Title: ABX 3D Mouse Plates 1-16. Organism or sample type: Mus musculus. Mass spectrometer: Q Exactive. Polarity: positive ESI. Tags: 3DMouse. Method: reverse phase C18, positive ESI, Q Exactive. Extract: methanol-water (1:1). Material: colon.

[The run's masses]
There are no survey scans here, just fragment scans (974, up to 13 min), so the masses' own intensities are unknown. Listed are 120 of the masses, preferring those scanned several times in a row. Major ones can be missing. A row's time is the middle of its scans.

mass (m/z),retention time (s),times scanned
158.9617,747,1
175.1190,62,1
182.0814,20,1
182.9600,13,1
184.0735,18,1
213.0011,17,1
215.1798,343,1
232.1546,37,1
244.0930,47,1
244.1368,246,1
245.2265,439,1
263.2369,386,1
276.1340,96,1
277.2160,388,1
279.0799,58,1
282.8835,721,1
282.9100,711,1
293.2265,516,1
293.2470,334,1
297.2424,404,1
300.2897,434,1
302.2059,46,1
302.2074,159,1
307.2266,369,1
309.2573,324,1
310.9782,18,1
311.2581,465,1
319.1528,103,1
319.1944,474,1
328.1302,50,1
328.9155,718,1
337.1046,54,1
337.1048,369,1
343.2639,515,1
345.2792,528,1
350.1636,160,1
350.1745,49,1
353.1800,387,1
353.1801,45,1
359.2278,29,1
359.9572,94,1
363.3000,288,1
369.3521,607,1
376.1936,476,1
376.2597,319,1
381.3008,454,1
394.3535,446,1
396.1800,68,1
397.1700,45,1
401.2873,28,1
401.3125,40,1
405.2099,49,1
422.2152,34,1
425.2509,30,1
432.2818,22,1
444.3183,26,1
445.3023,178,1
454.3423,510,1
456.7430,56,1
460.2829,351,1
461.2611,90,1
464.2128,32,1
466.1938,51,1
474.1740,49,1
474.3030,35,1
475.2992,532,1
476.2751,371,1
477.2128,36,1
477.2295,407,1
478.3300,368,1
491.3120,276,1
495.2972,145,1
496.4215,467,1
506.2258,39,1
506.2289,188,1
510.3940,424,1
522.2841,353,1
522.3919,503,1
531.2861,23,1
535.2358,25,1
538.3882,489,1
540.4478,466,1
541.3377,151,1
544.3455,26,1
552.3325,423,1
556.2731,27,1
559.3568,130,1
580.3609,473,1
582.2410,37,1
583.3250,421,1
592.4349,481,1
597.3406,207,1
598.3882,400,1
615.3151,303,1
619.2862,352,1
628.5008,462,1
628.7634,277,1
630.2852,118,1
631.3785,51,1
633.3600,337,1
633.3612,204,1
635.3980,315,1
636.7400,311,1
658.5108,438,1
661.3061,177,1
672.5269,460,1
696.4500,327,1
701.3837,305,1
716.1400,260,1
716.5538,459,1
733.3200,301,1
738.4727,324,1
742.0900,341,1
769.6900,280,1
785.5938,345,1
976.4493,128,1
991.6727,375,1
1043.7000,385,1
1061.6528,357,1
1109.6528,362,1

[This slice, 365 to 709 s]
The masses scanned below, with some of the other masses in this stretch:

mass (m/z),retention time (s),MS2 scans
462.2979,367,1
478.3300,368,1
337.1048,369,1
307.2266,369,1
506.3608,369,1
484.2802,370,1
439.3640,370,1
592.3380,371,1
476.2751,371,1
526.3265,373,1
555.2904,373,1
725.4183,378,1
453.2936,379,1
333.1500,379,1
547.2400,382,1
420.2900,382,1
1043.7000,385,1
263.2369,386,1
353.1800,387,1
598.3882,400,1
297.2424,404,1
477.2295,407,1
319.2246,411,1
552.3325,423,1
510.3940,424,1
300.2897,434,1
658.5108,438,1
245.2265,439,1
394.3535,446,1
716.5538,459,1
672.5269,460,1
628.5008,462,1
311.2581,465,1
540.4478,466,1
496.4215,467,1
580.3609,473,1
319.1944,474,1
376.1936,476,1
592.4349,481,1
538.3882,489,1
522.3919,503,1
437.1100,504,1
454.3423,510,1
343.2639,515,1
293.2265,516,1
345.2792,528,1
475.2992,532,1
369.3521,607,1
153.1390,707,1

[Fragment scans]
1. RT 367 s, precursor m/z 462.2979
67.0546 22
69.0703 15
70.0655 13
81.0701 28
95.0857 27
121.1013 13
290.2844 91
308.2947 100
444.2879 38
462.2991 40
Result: Probably LPE O-18:3, C23H44NO6P, as [M+H]+. Estimated probability 0.85.
Peak assignments: 67.0546: C5H7+; 69.0703: C5H9+; 70.0655: C4H8N+; 81.0701: C6H9+; 95.0857: C7H11+; 121.1013: C9H13+; 290.2844: C20H36N+ loss of C3H9O6P; 308.2947: C20H38NO+ loss of C3H7O5P; 444.2879: C23H43NO5P+ loss of H2O; 462.2991: precursor

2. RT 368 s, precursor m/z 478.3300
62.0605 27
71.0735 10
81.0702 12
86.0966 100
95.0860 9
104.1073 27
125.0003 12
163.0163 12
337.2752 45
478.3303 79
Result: Probably LPC 16:0, C24H50NO7P, as [M+H-H2O]+. Estimated probability 0.76.
Peak assignments: 62.0605: C2H8NO+; 81.0702: C6H9+; 86.0966: C5H12N+; 95.0860: C7H11+; 104.1073: C5H14NO+; 125.0003: C2H6O4P+; 163.0163: C5H8O4P+; 337.2752: C21H37O3+; 478.3303: precursor

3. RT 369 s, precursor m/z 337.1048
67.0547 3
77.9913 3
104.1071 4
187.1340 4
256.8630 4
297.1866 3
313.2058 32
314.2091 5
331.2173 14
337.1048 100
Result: Ion formula probably C18H18NaO5+. A better scan would help confirm this.

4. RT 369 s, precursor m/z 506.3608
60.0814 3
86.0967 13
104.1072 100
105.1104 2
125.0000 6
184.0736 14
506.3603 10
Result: Probably LPC O-18:2, C26H52NO6P, as [M+H]+. Estimated probability 0.78.
Peak assignments: 86.0967: C5H12N+; 104.1072: C5H14NO+; 125.0000: C2H6O4P+; 184.0736: C5H15NO4P+; 506.3603: precursor

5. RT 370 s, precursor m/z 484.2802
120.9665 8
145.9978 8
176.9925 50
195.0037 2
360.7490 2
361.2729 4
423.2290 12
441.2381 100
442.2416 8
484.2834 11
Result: Elutes with scan 1, and the two masses fit one molecule, C23H44NO6P, as [M+H]+ there and [M+Na]+ here. Tentatively the lipid LPE O-18:3 (C23H44NO6P, [M+Na]+). Estimated probability 0.63.
Peak assignments: 145.9978: C2H6NNaO3P+; 176.9925: C3H7NaO5P+; 361.2729: C21H38NaO3+ loss of C2H6NO3P; 423.2290: C21H37NaO5P+ loss of C2H7NO; 441.2381: C21H39NaO6P+ loss of C2H5N; 484.2834: precursor

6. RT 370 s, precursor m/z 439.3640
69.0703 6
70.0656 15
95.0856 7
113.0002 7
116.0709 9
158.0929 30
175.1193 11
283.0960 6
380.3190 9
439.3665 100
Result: Probably FA 18:1 amide of arginine, C24H46N4O3, as [M+H]+. A better scan would help confirm this. Estimated probability 0.78.
Peak assignments: 69.0703: C5H9+; 70.0656: C4H8N+; 95.0856: C7H11+; 116.0709: C5H10NO2+; 158.0929: C6H12N3O2+; 175.1193: C6H15N4O2+; 439.3665: precursor

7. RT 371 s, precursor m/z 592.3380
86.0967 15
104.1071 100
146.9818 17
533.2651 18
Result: Tentatively the lipid LPC 22:5 (C30H52NO7P, [M+Na]+). Estimated probability 0.57.
Peak assignments: 86.0967: C5H12N+; 104.1071: C5H14NO+; 146.9818: C2H5NaO4P+; 533.2651: C27H43NaO7P+ loss of C3H9N

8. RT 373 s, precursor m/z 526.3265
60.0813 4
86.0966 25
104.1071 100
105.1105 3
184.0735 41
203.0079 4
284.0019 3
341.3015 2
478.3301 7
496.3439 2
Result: Ion formula probably C26H50NNaO6P+. Another ion of the same compound would help confirm this. Estimated probability 0.86.
Peak assignments: 86.0966: C5H12N+; 104.1071: C5H14NO+; 478.3301: C24H49NO6P+ loss of C2HNa

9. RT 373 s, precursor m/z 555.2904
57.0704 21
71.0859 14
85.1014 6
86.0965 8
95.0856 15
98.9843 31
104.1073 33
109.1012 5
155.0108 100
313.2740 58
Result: Probably LPI 16:0, C25H49O12P, as [M+H-H2O]+. Estimated probability 0.78.
Peak assignments: 57.0704: C4H9+; 71.0859: C5H11+; 85.1014: C6H13+; 95.0856: C7H11+; 98.9843: H4O4P+; 109.1012: C8H13+; 155.0108: C3H8O5P+; 313.2740: C19H37O3+

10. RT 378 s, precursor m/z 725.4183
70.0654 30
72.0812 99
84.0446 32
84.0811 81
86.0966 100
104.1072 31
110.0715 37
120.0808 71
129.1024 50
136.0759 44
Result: Low-mass fragments fit 136.0759 C8H10NO+, 129.1024 C6H13N2O+, 120.0808 C8H10N+, 110.0715 C5H8N3+, 104.1072 C5H14NO+, 86.0966 C5H12N+, 84.0811 C5H10N+, 84.0446 C4H6NO+, 72.0812 C4H10N+, 70.0654 C4H8N+. Tentative formulas, best first: C32H61N4O14+, score 0.11.

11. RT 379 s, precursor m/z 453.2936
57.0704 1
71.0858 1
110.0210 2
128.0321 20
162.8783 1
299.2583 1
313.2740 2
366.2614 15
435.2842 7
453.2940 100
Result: C22H42N2NaO6+; most likely C22H42N2O6 as [M+Na]+. No structure assigned. Estimated probability 0.91. Likely class: Carboxylic acids and derivatives. A better scan would help confirm this.
Peak assignments: 57.0704: C4H9+; 71.0858: C5H11+; 110.0210: C3H5NNaO2+; 128.0321: C3H7NNaO3+; 299.2583: C18H35O3+ loss of C4H7N2NaO3; 313.2740: C19H37O3+ loss of C3H5N2NaO3; 366.2614: C19H37NNaO4+ loss of C3H5NO2; 435.2842: C22H40N2NaO5+ loss of H2O; 453.2940: precursor

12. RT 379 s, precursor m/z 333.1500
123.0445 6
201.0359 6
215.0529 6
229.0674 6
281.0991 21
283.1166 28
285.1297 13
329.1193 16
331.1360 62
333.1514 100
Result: Low-mass fragments fit 123.0445 C7H7O2+.

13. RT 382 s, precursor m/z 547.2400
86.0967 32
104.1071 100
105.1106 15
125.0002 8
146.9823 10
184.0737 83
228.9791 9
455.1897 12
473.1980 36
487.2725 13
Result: Low-mass fragments fit 104.1071 C5H14NO+, 86.0967 C5H12N+.

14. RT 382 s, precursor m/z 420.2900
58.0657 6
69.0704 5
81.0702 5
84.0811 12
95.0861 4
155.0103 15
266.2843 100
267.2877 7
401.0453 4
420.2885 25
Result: Tentative formulas, best first: C28H38NO2+, score 0.81. Assuming C28H38NO2+: fragment formulas: 95.0861 C7H11+, 84.0811 C5H10N+, 81.0702 C6H9+, 69.0704 C5H9+, 58.0657 C3H8N+.

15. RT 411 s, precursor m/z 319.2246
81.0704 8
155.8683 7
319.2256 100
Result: Ion formula probably C18H32NaO3+. Another ion of the same compound would help confirm this. Estimated probability 0.86.
Peak assignments: 81.0704: C6H9+; 319.2256: precursor

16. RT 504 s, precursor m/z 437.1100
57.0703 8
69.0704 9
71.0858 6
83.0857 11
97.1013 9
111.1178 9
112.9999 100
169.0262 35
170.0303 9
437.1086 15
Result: Low-mass fragments fit 97.1013 C7H13+, 83.0857 C6H11+, 71.0858 C5H11+, 69.0704 C5H9+, 57.0703 C4H9+.

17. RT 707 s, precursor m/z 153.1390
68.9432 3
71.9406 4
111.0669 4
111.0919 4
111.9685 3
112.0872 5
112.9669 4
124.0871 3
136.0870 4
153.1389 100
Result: Ion formula C9H17N2+; adduct and structure open. A better scan would help confirm this.

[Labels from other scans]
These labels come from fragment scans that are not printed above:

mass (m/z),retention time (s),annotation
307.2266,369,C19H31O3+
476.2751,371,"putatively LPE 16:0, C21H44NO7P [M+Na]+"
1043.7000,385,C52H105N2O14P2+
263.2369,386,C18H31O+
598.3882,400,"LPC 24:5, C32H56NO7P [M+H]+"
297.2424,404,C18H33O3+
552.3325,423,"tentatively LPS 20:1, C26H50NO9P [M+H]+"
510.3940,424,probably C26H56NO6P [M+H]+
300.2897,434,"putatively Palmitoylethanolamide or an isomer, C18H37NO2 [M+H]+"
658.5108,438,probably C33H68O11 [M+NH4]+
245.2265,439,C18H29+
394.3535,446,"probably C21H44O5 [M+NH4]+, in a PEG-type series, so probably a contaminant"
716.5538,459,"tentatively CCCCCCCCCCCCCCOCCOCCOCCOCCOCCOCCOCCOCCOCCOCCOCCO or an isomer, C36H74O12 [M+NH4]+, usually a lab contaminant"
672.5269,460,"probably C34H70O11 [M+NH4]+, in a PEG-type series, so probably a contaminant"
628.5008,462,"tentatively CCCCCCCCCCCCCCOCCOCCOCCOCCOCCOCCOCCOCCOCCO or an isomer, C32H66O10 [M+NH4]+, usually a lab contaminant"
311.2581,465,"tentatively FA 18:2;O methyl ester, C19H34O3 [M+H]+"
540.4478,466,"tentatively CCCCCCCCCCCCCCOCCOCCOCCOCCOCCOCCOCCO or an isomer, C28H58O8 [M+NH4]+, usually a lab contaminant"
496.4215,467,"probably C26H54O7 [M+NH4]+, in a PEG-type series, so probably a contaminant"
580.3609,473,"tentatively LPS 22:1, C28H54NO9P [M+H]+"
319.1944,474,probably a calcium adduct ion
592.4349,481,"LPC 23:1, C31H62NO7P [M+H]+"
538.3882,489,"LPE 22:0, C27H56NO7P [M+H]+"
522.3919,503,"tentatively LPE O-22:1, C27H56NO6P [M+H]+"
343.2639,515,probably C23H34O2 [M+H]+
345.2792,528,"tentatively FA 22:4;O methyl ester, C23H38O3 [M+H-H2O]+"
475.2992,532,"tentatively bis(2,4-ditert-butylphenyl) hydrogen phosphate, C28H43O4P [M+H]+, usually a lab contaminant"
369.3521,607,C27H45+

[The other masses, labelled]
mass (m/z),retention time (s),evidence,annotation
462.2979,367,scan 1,"likely LPE O-18:3, C23H44NO6P [M+H]+"
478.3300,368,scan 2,"likely LPC 16:0, C24H50NO7P [M+H-H2O]+"
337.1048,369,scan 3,tentatively C18H18NaO5+
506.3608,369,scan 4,"likely LPC O-18:2, C26H52NO6P [M+H]+"
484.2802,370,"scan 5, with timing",probably [M+Na]+ of the molecule that gives 462.2979 (likely LPE O-18:3)
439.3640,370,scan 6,"likely FA 18:1 amide of arginine, C24H46N4O3 [M+H]+"
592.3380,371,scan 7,"tentatively LPC 22:5, C30H52NO7P [M+Na]+"
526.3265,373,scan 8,tentatively C26H50NNaO6P+
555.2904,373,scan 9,"likely LPI 16:0, C25H49O12P [M+H-H2O]+"
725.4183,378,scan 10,unlabelled
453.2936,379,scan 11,probably C22H42N2O6 [M+Na]+
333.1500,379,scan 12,unlabelled
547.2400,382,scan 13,unlabelled
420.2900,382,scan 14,unlabelled
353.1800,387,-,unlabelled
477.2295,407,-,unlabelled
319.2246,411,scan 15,tentatively C18H32NaO3+
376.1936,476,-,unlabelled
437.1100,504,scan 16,unlabelled
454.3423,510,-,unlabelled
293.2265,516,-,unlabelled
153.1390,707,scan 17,probably C9H17N2+

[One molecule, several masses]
- At 367 s, 2 masses probably come from one molecule, likely LPE O-18:3 (C23H44NO6P): 462.2979 [M+H]+ and 484.2802 [M+Na]+.